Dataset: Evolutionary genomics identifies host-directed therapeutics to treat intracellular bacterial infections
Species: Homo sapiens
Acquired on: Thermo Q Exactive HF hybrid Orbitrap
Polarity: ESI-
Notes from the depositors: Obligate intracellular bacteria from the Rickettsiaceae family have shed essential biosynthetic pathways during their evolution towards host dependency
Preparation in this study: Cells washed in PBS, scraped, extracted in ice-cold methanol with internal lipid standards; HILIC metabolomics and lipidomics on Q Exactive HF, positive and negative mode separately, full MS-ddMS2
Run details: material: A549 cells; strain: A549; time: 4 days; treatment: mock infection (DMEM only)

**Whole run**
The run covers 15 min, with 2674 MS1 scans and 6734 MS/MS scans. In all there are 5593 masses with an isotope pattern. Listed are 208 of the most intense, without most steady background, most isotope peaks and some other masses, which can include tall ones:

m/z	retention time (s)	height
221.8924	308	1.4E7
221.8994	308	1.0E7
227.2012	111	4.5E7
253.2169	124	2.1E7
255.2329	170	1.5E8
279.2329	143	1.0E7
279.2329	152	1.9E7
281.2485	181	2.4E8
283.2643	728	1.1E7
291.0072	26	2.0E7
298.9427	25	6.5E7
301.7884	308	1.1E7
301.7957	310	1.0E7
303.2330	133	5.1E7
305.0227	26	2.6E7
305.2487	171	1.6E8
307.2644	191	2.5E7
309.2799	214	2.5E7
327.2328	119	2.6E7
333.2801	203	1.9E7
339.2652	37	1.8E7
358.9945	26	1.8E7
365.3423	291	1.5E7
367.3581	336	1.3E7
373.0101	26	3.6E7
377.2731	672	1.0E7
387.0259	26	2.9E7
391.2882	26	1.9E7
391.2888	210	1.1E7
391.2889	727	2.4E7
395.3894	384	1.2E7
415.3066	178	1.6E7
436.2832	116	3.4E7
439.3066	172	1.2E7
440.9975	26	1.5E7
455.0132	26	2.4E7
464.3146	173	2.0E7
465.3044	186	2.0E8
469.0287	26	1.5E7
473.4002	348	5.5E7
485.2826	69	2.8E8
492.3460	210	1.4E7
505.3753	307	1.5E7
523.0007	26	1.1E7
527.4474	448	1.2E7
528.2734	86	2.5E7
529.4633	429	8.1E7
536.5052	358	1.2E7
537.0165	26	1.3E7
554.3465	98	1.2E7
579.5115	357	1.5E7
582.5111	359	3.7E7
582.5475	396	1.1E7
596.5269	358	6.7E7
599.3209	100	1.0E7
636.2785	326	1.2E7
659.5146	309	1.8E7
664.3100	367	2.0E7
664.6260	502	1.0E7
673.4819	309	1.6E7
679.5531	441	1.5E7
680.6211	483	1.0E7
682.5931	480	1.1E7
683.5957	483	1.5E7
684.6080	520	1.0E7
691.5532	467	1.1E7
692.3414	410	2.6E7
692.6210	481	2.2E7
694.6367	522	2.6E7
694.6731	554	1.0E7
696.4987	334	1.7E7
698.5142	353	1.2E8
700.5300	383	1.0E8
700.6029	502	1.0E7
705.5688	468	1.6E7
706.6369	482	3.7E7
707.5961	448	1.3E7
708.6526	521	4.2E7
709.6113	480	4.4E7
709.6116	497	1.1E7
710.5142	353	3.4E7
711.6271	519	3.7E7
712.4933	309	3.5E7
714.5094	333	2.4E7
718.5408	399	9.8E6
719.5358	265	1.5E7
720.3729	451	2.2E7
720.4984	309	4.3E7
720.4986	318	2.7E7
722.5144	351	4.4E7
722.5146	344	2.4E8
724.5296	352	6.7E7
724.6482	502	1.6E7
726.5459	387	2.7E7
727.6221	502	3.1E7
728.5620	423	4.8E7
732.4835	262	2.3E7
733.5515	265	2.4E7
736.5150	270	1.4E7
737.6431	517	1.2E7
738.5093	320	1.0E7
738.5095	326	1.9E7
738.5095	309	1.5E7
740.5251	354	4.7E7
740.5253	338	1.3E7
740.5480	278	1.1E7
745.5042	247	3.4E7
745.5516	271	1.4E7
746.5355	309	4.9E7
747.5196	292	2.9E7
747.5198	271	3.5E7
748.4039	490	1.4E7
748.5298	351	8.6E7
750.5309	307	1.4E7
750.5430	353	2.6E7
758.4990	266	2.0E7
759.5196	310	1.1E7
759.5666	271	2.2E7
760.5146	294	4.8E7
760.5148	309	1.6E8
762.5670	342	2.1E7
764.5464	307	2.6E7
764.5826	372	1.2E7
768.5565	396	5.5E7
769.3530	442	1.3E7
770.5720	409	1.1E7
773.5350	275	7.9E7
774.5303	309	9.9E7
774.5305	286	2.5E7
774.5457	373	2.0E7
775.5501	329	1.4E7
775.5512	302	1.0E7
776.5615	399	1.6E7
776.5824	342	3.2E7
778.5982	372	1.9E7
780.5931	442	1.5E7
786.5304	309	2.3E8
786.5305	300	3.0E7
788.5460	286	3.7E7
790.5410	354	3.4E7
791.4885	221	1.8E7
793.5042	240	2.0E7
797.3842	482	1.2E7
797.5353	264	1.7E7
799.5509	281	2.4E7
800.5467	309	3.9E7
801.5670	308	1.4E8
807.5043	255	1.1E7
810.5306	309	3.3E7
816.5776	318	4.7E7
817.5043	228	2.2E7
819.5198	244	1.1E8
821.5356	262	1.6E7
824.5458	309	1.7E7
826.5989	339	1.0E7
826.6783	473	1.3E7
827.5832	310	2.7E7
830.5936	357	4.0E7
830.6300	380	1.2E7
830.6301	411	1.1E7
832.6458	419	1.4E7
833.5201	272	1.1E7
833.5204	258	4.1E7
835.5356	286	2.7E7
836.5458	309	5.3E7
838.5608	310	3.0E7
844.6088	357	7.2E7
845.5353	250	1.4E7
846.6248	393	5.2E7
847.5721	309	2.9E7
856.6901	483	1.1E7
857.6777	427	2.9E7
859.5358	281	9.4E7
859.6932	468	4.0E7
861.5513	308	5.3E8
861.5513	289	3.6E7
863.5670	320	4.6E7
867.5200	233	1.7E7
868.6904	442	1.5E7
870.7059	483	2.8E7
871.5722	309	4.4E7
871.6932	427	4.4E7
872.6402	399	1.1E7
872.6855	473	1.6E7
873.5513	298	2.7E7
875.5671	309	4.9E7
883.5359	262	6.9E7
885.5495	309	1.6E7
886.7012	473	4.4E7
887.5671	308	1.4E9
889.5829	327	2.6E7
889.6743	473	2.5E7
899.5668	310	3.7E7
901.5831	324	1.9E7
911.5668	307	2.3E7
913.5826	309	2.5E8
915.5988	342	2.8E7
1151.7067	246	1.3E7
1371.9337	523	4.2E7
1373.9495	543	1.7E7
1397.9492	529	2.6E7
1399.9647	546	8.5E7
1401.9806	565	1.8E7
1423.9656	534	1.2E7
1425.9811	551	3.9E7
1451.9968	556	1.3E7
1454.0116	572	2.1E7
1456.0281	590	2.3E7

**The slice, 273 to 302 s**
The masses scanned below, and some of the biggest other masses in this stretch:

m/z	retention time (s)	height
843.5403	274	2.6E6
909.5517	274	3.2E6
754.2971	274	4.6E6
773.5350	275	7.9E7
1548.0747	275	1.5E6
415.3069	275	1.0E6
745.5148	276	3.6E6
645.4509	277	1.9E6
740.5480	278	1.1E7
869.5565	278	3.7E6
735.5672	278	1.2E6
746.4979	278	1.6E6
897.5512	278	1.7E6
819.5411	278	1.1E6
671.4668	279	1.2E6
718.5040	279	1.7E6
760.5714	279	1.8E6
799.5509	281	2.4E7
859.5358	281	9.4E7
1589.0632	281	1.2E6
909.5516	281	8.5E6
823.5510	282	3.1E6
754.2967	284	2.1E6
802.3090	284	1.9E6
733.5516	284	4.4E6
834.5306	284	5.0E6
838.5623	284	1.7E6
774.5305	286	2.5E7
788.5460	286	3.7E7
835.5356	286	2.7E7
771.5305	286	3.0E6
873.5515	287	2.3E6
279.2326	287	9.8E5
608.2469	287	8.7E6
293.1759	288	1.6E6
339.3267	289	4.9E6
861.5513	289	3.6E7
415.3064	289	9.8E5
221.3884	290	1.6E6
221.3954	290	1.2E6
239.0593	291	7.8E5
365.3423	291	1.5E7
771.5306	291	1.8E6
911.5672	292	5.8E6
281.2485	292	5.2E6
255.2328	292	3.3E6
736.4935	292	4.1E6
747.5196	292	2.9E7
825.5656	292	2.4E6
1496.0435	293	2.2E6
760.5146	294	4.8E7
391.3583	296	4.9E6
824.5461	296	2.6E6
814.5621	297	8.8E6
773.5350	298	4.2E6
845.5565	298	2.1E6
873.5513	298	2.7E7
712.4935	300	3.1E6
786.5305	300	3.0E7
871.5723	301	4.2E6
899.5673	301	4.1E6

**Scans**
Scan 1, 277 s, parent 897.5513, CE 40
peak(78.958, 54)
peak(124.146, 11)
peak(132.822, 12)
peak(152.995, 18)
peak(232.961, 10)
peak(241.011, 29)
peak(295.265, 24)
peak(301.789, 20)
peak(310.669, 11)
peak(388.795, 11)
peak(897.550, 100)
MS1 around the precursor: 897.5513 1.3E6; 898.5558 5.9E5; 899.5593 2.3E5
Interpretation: Best ion formula, uncertain: C48H82O13P-. This scan alone may not settle the call.
Annotated peaks:
- 78.958 O3P-
- 241.011 C6H10O8P-
- 295.265 C19H35O2-
- 897.550 C48H82O13P- (precursor)

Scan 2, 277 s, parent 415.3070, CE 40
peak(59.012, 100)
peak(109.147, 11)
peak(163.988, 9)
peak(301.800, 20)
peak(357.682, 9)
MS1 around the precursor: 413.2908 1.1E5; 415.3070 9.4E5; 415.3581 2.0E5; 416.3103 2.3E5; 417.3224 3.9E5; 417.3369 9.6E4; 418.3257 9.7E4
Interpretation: Best ion formula, uncertain: C23H43O6-.

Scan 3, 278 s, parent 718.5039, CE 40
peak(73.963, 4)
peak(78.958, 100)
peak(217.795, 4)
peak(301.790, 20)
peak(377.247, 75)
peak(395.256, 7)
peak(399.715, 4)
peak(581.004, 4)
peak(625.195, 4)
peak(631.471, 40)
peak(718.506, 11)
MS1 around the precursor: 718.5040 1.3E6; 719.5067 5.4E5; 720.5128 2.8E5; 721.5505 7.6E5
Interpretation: Composition C38H73NO9P-; not identified further.

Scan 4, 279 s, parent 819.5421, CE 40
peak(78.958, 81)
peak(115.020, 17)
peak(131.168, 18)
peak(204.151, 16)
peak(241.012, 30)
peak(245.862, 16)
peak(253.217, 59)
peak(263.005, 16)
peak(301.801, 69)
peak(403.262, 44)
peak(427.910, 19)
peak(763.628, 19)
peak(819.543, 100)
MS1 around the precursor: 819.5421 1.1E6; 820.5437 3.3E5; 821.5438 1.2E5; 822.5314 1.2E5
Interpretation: Best ion formula, uncertain: C43H80O12P-. This scan alone may not settle the call.

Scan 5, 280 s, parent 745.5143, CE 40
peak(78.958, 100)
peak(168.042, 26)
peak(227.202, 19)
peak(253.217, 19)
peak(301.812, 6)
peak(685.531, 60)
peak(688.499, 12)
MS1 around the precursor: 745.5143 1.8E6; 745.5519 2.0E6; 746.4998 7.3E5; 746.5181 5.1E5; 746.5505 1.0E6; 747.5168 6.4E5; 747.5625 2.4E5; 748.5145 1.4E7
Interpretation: Best ion formula, uncertain: C39H74N2O9P-. The spectrum may be mixed.

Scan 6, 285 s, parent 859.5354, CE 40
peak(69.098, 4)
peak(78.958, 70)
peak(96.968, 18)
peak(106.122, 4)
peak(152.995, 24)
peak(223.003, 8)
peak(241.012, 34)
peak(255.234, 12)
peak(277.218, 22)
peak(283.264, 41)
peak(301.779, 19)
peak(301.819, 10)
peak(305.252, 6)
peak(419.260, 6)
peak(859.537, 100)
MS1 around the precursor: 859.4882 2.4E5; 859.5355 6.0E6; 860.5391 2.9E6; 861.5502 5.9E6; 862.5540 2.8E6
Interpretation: [M-H]- of PI 18:0_18:3, C45H81O13P (rule-based lipid annotation).
Annotated peaks:
- 152.995 C3H6O5P-
- 241.012 C6H10O8P-
- 277.218 C18H29O2-
- 283.264 C18H35O2-
- 859.537 C45H80O13P- (precursor)

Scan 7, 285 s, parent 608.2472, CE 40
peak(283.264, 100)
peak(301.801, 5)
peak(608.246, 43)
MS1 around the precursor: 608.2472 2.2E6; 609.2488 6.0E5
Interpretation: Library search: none. Candidate ion formulas, none certain: C28H38N3O12- 0.47.

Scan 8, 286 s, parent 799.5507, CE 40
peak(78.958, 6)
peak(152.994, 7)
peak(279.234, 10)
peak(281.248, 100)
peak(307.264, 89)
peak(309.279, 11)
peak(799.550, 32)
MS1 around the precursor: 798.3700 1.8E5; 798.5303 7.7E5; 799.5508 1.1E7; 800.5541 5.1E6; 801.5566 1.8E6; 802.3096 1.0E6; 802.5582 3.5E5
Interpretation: Fragments are those of a phosphatidylglycerol (or its isomer BMP). Mass fits PG 18:1_20:2, C44H81O10P, as [M-H]-.
Annotated peaks:
- 281.248 C18H33O2-
- 307.264 C20H35O2-
- 309.279 C20H37O2-
- 799.550 C44H80O10P- (precursor)

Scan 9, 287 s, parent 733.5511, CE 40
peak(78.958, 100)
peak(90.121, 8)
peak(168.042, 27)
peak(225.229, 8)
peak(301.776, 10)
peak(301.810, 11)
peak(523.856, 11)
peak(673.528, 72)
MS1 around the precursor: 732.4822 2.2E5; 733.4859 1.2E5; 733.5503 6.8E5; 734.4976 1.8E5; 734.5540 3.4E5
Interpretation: sphingomyelin; SM 33:1;O2; C38H77N2O6P; [M+HCOO]-.
Annotated peaks:
- 168.042 C4H11NO4P-
- 673.528 C37H74N2O6P- (loss of C2H4O2)

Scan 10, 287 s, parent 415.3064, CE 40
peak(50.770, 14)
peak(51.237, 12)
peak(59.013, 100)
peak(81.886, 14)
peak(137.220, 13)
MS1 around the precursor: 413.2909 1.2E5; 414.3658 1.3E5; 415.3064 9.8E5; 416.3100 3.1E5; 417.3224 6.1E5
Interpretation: Best ion formula, uncertain: C23H43O6-. This scan alone may not settle the call.

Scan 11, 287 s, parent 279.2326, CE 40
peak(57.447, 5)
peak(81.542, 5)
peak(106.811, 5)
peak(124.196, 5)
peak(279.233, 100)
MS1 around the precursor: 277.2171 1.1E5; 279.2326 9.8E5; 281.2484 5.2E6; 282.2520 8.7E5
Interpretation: Best ion formula, uncertain: C18H31O2-. This scan alone may not settle the call.

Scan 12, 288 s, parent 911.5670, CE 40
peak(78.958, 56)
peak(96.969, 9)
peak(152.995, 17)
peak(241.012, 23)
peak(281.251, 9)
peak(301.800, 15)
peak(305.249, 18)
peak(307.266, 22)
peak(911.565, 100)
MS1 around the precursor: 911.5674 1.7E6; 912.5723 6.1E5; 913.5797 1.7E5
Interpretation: The fragments point to phosphatidylinositol: PI 20:2_20:3, C49H85O13P, [M-H]-.
Annotated peaks:
- 96.969 H2O4P-
- 152.995 C3H6O5P-
- 241.012 C6H10O8P-
- 305.249 C20H33O2-
- 911.565 C49H84O13P- (precursor)

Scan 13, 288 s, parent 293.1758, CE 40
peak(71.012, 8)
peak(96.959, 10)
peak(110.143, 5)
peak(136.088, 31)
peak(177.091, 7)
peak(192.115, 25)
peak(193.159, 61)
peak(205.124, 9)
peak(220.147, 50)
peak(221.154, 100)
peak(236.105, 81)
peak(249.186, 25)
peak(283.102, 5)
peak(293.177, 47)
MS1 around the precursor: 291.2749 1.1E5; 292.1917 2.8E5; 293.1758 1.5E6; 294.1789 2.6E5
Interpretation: Formula only (level 4): ion C17H25O4-; adduct uncertain.
Annotated peaks:
- 136.088 C9H12O-•
- 177.091 C11H13O2-
- 192.115 C12H16O2-•
- 193.159 C13H21O-
- 205.124 C13H17O2- (loss of C4H8O2)
- 220.147 C14H20O2-•
- 221.154 C14H21O2- (loss of C3H4O2)
- 236.105 C13H16O4-•
- 249.186 C16H25O2- (loss of CO2)
- 293.177 C17H25O4- (precursor)

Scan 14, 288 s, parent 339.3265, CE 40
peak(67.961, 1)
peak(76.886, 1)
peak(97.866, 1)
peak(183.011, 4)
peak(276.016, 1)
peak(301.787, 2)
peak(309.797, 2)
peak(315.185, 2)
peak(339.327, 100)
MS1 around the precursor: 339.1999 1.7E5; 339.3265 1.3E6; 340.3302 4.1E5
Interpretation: Best ion formula, uncertain: C22H43O2-. This scan alone may not settle the call.

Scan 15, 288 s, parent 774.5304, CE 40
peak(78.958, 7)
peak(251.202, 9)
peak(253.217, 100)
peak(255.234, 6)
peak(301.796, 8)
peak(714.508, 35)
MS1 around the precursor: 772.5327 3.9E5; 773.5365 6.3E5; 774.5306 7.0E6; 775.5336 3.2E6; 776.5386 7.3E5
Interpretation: [M+HCOO]- of PC 16:1_16:1, C40H76NO8P (rule-based lipid annotation).
Annotated peaks:
- 251.202 C16H27O2-
- 253.217 C16H29O2-
- 255.234 C16H31O2-
- 714.508 C39H73NO8P- (loss of C2H4O2)

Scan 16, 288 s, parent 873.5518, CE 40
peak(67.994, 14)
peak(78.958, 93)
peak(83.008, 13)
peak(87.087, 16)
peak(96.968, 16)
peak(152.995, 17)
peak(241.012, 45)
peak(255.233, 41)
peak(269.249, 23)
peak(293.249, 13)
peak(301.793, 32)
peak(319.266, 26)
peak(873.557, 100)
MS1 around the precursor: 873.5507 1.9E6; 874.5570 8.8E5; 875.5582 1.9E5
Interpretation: [M-H]- of PI 16:0_21:3, C46H83O13P (rule-based lipid annotation).
Annotated peaks:
- 152.995 C3H6O5P-
- 241.012 C6H10O8P-
- 255.233 C16H31O2-
- 269.249 C17H33O2-
- 293.249 C19H33O2-
- 873.557 C46H82O13P- (precursor)

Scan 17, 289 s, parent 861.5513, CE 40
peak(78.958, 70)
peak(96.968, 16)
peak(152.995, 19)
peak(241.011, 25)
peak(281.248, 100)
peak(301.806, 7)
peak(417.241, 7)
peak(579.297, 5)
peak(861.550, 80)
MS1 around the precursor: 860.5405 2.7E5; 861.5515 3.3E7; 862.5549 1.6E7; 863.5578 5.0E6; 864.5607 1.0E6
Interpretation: Level 3: PI 18:1_18:1 | C45H83O13P | [M-H]-.
Annotated peaks:
- 152.995 C3H6O5P-
- 241.011 C6H10O8P-
- 281.248 C18H33O2-
- 417.241 C21H38O6P-
- 861.550 C45H82O13P- (precursor)

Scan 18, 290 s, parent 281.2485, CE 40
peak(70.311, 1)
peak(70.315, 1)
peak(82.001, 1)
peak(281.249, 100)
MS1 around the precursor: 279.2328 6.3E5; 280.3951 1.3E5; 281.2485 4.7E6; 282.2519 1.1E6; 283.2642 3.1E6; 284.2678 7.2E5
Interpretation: Best ion formula, uncertain: C18H33O2-. This scan alone may not settle the call.

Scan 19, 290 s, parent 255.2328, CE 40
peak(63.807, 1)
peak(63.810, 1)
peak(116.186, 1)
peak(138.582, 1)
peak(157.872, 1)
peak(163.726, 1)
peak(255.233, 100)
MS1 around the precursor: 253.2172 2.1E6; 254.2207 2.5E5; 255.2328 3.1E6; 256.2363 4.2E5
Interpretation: Best ion formula, uncertain: C16H31O2-. This scan alone may not settle the call.

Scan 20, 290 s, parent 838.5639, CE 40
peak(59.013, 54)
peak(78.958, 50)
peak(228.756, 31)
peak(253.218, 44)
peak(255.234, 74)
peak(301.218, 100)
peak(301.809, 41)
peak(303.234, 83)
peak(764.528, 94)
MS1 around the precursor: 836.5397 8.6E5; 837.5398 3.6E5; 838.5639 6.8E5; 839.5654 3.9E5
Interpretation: Probably PC 36:5, C44H78NO8P, as [M+CH3COO]-.

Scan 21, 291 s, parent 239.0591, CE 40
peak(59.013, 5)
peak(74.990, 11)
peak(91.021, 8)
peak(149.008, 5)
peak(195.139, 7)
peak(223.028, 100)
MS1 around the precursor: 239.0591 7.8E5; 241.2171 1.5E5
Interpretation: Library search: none. Candidate ion formulas, none certain: C11H12ClN2O2- 0.12.

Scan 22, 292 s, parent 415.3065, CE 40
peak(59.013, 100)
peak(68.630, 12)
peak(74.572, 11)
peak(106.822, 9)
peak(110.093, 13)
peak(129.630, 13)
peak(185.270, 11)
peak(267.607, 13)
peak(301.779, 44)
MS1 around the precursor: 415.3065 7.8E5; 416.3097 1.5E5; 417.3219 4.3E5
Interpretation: Best ion formula, uncertain: C23H43O6-. This scan alone may not settle the call. Some main peaks are unassigned, so the spectrum may be mixed.

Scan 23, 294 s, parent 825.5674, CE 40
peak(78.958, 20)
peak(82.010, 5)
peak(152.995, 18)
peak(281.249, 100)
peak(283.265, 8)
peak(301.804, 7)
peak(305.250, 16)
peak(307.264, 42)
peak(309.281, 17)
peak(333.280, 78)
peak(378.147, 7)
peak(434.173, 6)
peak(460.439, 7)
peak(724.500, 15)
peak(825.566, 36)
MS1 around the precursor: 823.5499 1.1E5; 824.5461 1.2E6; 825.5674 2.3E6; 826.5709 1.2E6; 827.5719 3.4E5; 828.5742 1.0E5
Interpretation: Level 3: PG 40:4 | C46H83O10P | [M-H]-.
Annotated peaks:
- 152.995 C3H6O5P-
- 281.249 C18H33O2-
- 283.265 C18H35O2-
- 307.264 C20H35O2-
- 333.280 C22H37O2-
- 825.566 C46H82O10P- (precursor)

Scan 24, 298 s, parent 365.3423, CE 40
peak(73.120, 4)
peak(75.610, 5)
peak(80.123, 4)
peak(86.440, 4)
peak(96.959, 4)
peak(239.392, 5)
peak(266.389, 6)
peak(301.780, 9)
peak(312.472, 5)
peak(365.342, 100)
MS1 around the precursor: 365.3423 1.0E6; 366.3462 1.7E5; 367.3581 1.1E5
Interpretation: Best ion formula, uncertain: C24H45O2-. May be an in-source fragment.

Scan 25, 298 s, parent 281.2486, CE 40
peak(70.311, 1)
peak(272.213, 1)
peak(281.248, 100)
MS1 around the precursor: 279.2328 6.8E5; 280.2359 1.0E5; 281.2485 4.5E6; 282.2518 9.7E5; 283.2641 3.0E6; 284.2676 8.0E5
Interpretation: Best ion formula, uncertain: C18H33O2-. This scan alone may not settle the call.

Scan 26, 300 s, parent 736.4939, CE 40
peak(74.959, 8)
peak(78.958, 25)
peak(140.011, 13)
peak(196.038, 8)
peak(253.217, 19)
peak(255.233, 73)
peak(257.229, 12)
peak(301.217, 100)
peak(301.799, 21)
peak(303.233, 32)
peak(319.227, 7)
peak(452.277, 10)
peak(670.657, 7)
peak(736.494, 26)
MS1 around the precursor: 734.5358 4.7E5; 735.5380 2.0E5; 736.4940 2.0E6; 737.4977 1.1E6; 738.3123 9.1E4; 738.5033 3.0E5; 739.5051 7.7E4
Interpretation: phosphatidylethanolamine; PE 16:0_20:5; C41H72NO8P; [M-H]-.
Annotated peaks:
- 140.011 C2H7NO4P-
- 196.038 C5H11NO5P-
- 253.217 C16H29O2-
- 255.233 C16H31O2-
- 301.217 C20H29O2-
- 303.233 C20H31O2-
- 319.227 C20H31O3-
- 452.277 C21H43NO7P-
- 736.494 C41H71NO8P- (precursor)

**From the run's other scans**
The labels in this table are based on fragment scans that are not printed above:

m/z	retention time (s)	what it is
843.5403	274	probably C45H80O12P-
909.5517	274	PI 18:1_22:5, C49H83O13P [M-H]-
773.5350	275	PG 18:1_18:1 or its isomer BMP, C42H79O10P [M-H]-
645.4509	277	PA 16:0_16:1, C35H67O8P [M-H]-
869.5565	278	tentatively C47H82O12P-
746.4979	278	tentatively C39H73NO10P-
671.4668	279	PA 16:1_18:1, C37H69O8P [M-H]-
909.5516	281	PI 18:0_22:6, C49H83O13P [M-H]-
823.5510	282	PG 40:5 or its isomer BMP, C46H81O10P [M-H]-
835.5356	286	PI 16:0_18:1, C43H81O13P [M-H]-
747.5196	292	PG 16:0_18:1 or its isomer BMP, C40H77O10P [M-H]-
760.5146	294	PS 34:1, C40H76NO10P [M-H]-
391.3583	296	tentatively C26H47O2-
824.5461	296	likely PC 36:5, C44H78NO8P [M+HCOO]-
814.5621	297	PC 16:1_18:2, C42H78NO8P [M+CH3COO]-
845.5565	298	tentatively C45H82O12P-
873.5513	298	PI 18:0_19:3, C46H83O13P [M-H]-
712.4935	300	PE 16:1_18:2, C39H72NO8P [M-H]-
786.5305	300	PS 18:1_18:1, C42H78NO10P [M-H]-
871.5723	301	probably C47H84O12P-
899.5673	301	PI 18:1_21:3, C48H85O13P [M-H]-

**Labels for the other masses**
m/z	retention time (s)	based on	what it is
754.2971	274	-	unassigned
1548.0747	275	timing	probably [2M-H]- of the molecule that gives 773.5350 (PG 18:1_18:1 or its isomer BMP)
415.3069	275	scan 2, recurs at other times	tentatively C23H43O6- (perhaps background, or a peak's tail)
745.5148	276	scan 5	tentatively C39H74N2O9P- (the spectrum may be mixed)
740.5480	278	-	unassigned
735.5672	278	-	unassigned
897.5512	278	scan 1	tentatively C48H82O13P-
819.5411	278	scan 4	tentatively C43H80O12P-
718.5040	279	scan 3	probably C38H73NO9P-
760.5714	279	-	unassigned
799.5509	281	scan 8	PG 18:1_20:2 or its isomer BMP, C44H81O10P [M-H]-
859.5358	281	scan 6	PI 18:0_18:3, C45H81O13P [M-H]-
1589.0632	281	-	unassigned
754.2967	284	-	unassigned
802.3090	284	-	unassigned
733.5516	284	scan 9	SM 33:1;O2, C38H77N2O6P [M+HCOO]-
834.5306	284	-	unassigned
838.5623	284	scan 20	likely PC 36:5, C44H78NO8P [M+CH3COO]-
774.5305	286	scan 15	PC 16:1_16:1, C40H76NO8P [M+HCOO]-
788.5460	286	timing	probably [M+CH3COO]- of the molecule that gives 774.5305 (PC 16:1_16:1)
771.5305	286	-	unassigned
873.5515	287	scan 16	PI 16:0_21:3, C46H83O13P [M-H]-
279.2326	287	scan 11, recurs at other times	tentatively C18H31O2- (perhaps background, or a peak's tail)
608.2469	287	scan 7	unassigned
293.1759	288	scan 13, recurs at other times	C17H25O4- (perhaps background, or a peak's tail)
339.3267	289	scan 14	tentatively C22H43O2-
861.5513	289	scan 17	PI 18:1_18:1, C45H83O13P [M-H]-
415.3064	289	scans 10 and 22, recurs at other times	tentatively C23H43O6- (perhaps background, or a peak's tail)
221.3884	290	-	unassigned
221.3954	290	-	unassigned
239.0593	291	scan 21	unassigned
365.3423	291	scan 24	tentatively C24H45O2-
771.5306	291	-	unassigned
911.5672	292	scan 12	PI 20:2_20:3, C49H85O13P [M-H]-
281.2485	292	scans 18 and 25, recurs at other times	tentatively C18H33O2- (perhaps background, or a peak's tail)
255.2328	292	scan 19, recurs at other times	tentatively C16H31O2- (perhaps background, or a peak's tail)
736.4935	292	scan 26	PE 16:0_20:5, C41H72NO8P [M-H]-
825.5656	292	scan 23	PG 40:4 or its isomer BMP, C46H83O10P [M-H]-
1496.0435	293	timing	probably [2M-H]- of the molecule that gives 747.5196 (PG 16:0_18:1 or its isomer BMP)
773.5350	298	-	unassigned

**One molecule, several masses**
- At 275 s, 2 masses probably come from one molecule, PG 18:1_18:1 or its isomer BMP (C42H79O10P): 773.5350 [M-H]- and 1548.0747 [2M-H]-.
- At 286 s, 2 masses probably come from one molecule, PC 16:1_16:1 (C40H76NO8P): 774.5305 [M+HCOO]- and 788.5460 [M+CH3COO]-.
- At 292 s, 2 masses probably come from one molecule, PG 16:0_18:1 or its isomer BMP (C40H77O10P): 747.5196 [M-H]- and 1496.0435 [2M-H]-.